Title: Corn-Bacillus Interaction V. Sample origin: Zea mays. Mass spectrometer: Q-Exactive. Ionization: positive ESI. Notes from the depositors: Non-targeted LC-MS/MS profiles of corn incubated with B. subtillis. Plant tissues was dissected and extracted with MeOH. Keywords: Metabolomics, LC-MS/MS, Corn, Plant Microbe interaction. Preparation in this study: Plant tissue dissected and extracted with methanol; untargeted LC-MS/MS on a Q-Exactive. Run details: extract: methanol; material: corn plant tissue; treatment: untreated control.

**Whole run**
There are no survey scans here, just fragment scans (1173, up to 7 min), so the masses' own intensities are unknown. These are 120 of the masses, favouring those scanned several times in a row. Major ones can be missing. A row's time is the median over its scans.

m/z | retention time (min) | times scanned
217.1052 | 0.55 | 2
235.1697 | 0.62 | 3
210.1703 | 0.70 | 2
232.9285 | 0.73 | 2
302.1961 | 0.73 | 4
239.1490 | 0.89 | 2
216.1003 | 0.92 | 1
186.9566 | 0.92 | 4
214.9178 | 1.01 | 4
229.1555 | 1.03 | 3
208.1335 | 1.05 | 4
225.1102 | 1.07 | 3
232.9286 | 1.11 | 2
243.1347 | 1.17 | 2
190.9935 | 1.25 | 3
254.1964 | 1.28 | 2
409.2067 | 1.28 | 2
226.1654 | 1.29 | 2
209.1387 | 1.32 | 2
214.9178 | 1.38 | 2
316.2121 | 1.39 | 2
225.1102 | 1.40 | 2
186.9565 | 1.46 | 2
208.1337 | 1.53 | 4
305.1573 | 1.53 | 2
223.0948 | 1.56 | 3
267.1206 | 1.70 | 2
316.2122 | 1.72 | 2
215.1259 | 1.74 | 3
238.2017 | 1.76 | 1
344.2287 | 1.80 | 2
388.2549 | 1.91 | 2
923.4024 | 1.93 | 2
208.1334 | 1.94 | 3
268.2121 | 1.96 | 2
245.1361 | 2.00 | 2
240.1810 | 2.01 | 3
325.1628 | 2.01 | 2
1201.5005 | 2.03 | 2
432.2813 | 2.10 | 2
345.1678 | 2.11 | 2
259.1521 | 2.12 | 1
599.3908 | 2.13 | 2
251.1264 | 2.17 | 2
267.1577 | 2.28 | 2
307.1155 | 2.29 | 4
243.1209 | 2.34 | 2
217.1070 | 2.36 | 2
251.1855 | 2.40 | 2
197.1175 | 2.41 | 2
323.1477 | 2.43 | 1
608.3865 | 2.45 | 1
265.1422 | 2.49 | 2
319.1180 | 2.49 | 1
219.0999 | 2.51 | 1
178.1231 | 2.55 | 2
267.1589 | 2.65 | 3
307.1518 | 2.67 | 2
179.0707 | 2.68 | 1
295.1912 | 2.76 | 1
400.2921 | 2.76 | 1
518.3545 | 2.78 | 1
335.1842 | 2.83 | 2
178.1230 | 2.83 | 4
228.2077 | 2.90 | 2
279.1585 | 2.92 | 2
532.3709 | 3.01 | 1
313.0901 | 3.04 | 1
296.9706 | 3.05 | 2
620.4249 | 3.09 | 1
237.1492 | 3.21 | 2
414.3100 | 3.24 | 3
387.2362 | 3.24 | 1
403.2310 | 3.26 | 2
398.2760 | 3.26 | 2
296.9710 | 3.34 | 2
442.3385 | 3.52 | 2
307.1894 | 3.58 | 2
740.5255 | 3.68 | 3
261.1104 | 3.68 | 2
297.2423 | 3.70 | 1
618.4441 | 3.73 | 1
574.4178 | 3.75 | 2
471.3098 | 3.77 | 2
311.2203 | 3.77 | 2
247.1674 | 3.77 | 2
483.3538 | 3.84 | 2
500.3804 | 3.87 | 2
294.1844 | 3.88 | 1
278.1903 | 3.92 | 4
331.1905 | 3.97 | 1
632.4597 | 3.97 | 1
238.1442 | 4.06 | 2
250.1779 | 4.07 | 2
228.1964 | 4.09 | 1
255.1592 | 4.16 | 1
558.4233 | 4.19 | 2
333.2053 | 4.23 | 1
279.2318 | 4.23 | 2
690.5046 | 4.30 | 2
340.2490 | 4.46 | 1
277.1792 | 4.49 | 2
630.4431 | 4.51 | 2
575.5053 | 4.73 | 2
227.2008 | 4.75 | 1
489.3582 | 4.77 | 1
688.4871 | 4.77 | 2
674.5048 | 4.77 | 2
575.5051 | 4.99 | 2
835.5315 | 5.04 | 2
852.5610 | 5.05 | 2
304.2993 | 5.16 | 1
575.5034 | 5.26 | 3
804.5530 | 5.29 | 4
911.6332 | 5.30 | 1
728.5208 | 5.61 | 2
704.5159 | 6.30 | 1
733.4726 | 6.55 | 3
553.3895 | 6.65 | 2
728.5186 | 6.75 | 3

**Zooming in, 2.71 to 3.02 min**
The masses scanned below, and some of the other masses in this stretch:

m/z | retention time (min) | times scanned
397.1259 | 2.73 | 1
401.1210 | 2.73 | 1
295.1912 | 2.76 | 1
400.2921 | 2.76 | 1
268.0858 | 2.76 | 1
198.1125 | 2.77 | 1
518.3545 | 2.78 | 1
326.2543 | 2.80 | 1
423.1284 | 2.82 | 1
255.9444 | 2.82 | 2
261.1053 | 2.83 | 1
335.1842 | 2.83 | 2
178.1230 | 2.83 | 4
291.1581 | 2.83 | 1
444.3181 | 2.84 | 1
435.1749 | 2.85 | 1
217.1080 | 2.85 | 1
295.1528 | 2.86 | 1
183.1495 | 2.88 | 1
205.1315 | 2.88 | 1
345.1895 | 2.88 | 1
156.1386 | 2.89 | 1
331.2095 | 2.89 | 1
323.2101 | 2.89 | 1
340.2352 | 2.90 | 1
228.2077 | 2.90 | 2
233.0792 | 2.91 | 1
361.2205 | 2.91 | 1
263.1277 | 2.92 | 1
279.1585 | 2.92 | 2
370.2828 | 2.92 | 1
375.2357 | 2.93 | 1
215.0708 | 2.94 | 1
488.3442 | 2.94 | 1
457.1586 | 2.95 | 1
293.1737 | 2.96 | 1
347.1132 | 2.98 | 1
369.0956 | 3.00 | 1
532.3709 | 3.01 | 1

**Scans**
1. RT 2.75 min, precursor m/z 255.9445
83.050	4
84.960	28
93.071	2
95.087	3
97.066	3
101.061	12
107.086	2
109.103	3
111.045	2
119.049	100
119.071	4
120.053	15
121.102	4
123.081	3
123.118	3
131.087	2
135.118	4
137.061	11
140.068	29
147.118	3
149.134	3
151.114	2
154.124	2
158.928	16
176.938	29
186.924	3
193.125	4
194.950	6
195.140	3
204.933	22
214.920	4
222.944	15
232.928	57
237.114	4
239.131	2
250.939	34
Reads as inorganic or metal-containing ion. A better scan would help confirm this.

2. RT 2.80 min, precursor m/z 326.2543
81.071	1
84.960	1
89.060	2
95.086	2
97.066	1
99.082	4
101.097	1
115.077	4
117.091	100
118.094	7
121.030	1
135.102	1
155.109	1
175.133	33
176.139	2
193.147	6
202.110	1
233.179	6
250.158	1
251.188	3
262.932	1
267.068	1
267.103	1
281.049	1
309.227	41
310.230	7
[M+NH4]+ of C15H32O6; a weak lead is PPG (5), CC(O)COC(C)COC(C)COC(C)COC(C)CO or something close to it. Likely class: Organooxygen compounds.
Annotated peaks:
  99.082 C6H11O+
  117.091 C6H13O2+
  175.133 C9H19O3+
  309.227 C15H33O6+ (NH3 lost)
Ranked candidates for C15H32O6 [M+NH4]+:
  PPG (5), CC(O)COC(C)COC(C)COC(C)COC(C)CO (33%)
  OCCCOCCCOCCCOCCCOCCCO (22%)
  CC(O)COCC(C)OCC(C)OCC(C)OCC(C)O (in silico) (6%)
  CC(O)COC(C)COCC(C)OCC(C)OCC(C)O (4%)
  CC(O)COCC(C)OC(C)COCC(C)OC(C)CO (3%)
  not listed (32%)

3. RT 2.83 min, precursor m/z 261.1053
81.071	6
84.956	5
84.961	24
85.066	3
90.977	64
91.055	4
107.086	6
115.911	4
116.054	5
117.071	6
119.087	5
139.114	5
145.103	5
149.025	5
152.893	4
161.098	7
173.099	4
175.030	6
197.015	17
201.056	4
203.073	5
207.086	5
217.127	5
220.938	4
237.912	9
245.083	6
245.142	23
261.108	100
Fragments with one fitting formula: 117.071 C9H9+, 107.086 C8H11+, 91.055 C7H7+. Formula: undetermined. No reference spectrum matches.

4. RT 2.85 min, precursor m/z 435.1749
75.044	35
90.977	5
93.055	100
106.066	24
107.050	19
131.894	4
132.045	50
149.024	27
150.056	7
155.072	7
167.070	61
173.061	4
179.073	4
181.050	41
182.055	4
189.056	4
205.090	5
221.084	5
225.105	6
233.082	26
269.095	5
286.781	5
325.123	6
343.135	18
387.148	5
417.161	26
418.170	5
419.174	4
Ion C21H27N2O8+, likely [M+H]+ of C21H26N2O8; structure open. Likely class: Benzene and substituted derivatives. A better scan would help confirm this.
Annotated peaks:
  75.044 C3H7O2+
  93.055 C3H9O3+
  106.066 C7H8N+
  107.050 C7H7O+
  132.045 C8H6NO+
  149.024 C8H5O3+
  167.070 C9H11O3+
  181.050 C9H9O4+
  189.056 C11H9O3+
  233.082 C13H13O4+
  269.095 C20H13O+
Ranked candidates for C21H26N2O8 [M+H]+:
  O=C(Nc1ccc(Cc2ccc(NC(=O)OCC(O)CO)cc2)cc1)OCC(O)CO (in silico) (15%)
  not listed (85%)

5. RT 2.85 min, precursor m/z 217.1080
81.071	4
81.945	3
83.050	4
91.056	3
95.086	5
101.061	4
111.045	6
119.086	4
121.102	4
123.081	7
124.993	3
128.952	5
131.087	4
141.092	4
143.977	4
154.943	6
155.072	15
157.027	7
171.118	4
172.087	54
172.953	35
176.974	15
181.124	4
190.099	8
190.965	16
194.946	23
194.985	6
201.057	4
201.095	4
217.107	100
Ion formula probably C11H13N4O+. This spectrum alone may not be enough to confirm it.

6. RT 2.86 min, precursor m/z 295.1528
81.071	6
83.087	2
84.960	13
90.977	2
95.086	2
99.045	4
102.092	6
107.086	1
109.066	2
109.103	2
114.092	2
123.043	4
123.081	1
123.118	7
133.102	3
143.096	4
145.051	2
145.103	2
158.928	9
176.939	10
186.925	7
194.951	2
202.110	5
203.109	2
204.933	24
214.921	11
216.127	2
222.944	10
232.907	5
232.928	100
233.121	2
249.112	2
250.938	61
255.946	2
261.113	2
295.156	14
Ion formula probably C14H24NaO5+. A better scan would help confirm this. Some main peaks are unassigned, so the spectrum may be mixed.

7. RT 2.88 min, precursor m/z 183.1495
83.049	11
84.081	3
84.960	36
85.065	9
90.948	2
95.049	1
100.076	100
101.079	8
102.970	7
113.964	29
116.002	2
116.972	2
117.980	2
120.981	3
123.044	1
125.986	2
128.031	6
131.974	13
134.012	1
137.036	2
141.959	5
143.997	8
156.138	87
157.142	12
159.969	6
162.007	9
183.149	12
Ion C10H19N2O+, likely [M+H]+ of C10H18N2O; structure open. A better scan would help confirm this.
Annotated peaks:
  83.049 C5H7O+
  85.065 C5H9O+ (C5H10N2 lost)
  100.076 C5H10NO+ (C5H9N lost)
  156.138 C9H18NO+ (HCN lost)
  183.149 precursor

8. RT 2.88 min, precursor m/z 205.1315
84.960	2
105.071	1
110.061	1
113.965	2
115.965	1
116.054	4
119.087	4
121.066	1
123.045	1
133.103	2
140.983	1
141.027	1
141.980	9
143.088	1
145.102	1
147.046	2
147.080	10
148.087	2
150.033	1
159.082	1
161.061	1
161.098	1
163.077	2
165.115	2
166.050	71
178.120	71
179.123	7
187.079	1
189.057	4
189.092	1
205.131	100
Elutes with scan 7, and together they fit one molecule, C10H18N2O, as [M+H]+ there and [M+Na]+ here. So this ion is probably C10H18N2NaO+.

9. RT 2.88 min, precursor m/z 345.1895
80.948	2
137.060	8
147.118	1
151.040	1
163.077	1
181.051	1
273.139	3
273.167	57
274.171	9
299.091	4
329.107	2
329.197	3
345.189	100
Ion C15H30NaO7+, likely [M+Na]+ of C15H30O7; structure open.
Annotated peaks:
  137.060 C8H9O2+
  273.167 C12H26NaO5+ (C3H4O2 lost)
  345.189 precursor
Ranked candidates for C15H30O7 [M+Na]+:
  CCCCOCCOCCOCCOCCOCCC(=O)O (48%)
  CC(O)COC(C)COC(C)COC(C)COCCC(=O)O (8%)
  not listed (44%)

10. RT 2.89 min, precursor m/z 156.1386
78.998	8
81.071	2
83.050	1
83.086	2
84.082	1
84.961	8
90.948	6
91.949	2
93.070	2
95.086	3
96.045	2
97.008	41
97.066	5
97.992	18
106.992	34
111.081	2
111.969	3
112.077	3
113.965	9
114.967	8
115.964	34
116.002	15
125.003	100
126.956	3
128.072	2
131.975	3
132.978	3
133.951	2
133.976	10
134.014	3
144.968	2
Ion formula probably C9H18NO+. May be an in-source fragment. Some main peaks are unassigned, so the spectrum may be mixed.

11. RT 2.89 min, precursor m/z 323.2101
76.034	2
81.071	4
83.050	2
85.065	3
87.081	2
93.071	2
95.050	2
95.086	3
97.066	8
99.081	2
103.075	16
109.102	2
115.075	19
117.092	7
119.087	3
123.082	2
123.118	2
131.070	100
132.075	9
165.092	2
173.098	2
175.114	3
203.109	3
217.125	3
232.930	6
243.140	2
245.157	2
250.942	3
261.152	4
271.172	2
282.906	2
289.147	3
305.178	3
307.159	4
Elutes with scan 9, and the two masses fit one molecule, C15H30O7, as [M+Na]+ there and [M+H]+ here. Without that clue: Fragments with one fitting formula: 117.092 C6H13O2+, 97.066 C6H9O+. Formula: undetermined. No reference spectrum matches.

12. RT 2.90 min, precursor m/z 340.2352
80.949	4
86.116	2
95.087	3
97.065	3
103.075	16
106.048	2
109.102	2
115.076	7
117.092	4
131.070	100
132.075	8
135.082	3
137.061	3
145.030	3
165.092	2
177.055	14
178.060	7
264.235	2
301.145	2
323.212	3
Comes out with scan 9, and the two masses fit one molecule, C15H30O7, as [M+Na]+ there and [M+NH4]+ here. So this ion is probably C15H34NO7+.
Annotated peaks:
  103.075 C5H11O2+
  115.076 C6H11O2+
  117.092 C6H13O2+
  131.070 C6H11O3+

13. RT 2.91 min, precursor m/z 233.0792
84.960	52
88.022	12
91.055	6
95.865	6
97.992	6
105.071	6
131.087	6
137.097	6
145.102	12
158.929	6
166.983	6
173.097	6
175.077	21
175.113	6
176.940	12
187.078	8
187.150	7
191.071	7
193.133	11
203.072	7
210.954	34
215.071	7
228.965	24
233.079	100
Reads as inorganic or metal-containing ion. A better scan would help confirm this.

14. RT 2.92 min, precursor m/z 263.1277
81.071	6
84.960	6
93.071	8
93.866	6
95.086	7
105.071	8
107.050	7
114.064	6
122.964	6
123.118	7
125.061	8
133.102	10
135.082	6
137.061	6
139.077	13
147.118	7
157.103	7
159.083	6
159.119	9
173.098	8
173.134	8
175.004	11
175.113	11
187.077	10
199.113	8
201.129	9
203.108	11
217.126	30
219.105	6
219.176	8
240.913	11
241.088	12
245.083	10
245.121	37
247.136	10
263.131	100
Fragments with one fitting formula: 147.118 C11H15+, 135.082 C9H11O+, 133.102 C10H13+, 125.061 C7H9O2+, 123.118 C9H15+, 107.050 C7H7O+, 105.071 C8H9+, 95.086 C7H11+, 93.071 C7H9+, 81.071 C6H9+. Formula: undetermined. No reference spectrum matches.

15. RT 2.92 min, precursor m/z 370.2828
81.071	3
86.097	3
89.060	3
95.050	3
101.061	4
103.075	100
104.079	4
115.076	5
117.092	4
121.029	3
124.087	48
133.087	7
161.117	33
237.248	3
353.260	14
Ion C17H40NO7+, likely [M+NH4]+ of C17H36O7; structure open. A better scan would help confirm this.
Annotated peaks:
  103.075 C5H11O2+
  115.076 C6H11O2+
  117.092 C6H13O2+
  133.087 C6H13O3+
  161.117 C8H17O3+

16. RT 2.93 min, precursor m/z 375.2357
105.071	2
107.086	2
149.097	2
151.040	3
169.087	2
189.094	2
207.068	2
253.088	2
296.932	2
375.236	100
Appears at about the same time as scan 15, and together they fit one molecule, C17H36O7, as [M+NH4]+ there and [M+Na]+ here. So this ion is probably C17H36NaO7+.

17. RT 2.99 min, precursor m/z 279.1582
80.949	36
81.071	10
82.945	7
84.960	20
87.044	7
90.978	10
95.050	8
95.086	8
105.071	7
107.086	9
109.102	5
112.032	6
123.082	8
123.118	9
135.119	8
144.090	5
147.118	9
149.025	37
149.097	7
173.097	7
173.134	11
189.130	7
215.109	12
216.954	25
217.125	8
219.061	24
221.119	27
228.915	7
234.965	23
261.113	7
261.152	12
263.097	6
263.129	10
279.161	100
Ion formula C16H23O4+; adduct and structure open. A better scan would help confirm this.

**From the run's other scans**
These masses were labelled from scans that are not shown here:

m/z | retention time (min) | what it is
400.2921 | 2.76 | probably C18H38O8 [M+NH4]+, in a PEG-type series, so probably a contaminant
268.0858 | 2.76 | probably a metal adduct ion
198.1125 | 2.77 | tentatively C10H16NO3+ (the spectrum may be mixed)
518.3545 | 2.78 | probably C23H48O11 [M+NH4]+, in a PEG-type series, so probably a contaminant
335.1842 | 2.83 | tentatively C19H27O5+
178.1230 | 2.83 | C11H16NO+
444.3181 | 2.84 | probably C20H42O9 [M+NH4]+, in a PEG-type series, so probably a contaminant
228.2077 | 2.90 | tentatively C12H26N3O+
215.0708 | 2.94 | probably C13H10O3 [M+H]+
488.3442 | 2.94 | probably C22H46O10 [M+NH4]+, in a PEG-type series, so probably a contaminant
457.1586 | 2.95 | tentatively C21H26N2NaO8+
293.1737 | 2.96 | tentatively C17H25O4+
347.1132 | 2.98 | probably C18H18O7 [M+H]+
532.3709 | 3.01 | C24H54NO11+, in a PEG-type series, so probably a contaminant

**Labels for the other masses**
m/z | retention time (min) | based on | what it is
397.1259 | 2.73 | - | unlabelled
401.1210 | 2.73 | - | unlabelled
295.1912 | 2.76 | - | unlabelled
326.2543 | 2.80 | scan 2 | tentatively PPG (5) or an isomer, C15H32O6 [M+NH4]+, usually a lab contaminant
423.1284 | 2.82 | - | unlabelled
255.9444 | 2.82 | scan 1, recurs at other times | probably an inorganic or metal-containing ion (perhaps background, or a peak's tail)
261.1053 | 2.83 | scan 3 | unlabelled
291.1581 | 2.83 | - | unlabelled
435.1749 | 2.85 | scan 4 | probably C21H26N2O8 [M+H]+
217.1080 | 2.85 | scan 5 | tentatively C11H13N4O+
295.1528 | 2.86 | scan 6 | tentatively C14H24NaO5+ (the spectrum may be mixed)
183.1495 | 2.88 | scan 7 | probably C10H18N2O [M+H]+
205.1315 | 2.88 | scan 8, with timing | probably [M+Na]+ of the molecule that gives 183.1495 (C10H18N2O)
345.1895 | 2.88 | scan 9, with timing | probably [M+Na]+ of the molecule that gives 340.2352 (C15H30O7)
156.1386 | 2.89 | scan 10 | tentatively C9H18NO+ (the spectrum may be mixed)
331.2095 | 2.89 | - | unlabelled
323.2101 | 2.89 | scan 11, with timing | probably [M+H]+ of the molecule that gives 340.2352 (C15H30O7)
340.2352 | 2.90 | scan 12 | probably C15H30O7 [M+NH4]+
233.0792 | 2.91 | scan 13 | probably an inorganic or metal-containing ion
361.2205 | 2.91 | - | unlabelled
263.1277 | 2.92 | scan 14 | unlabelled
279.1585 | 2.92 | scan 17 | probably C16H23O4+
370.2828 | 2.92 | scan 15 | probably C17H36O7 [M+NH4]+
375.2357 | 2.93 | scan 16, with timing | probably [M+Na]+ of the molecule that gives 370.2828 (C17H36O7)
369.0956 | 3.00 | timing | probably [M+Na]+ of the molecule that gives 347.1132 (C18H18O7)

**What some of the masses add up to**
- At 2.88 min, 2 masses probably come from one molecule, C10H18N2O: 183.1495 [M+H]+ and 205.1315 [M+Na]+.
- At 2.90 min, 3 masses probably come from one molecule, C15H30O7: 340.2352 [M+NH4]+, 323.2101 [M+H]+ and 345.1895 [M+Na]+.
- At 2.92 min, 2 masses probably come from one molecule, C17H36O7: 370.2828 [M+NH4]+ and 375.2357 [M+Na]+.
- At 2.98 min, 2 masses probably come from one molecule, C18H18O7: 347.1132 [M+H]+ and 369.0956 [M+Na]+.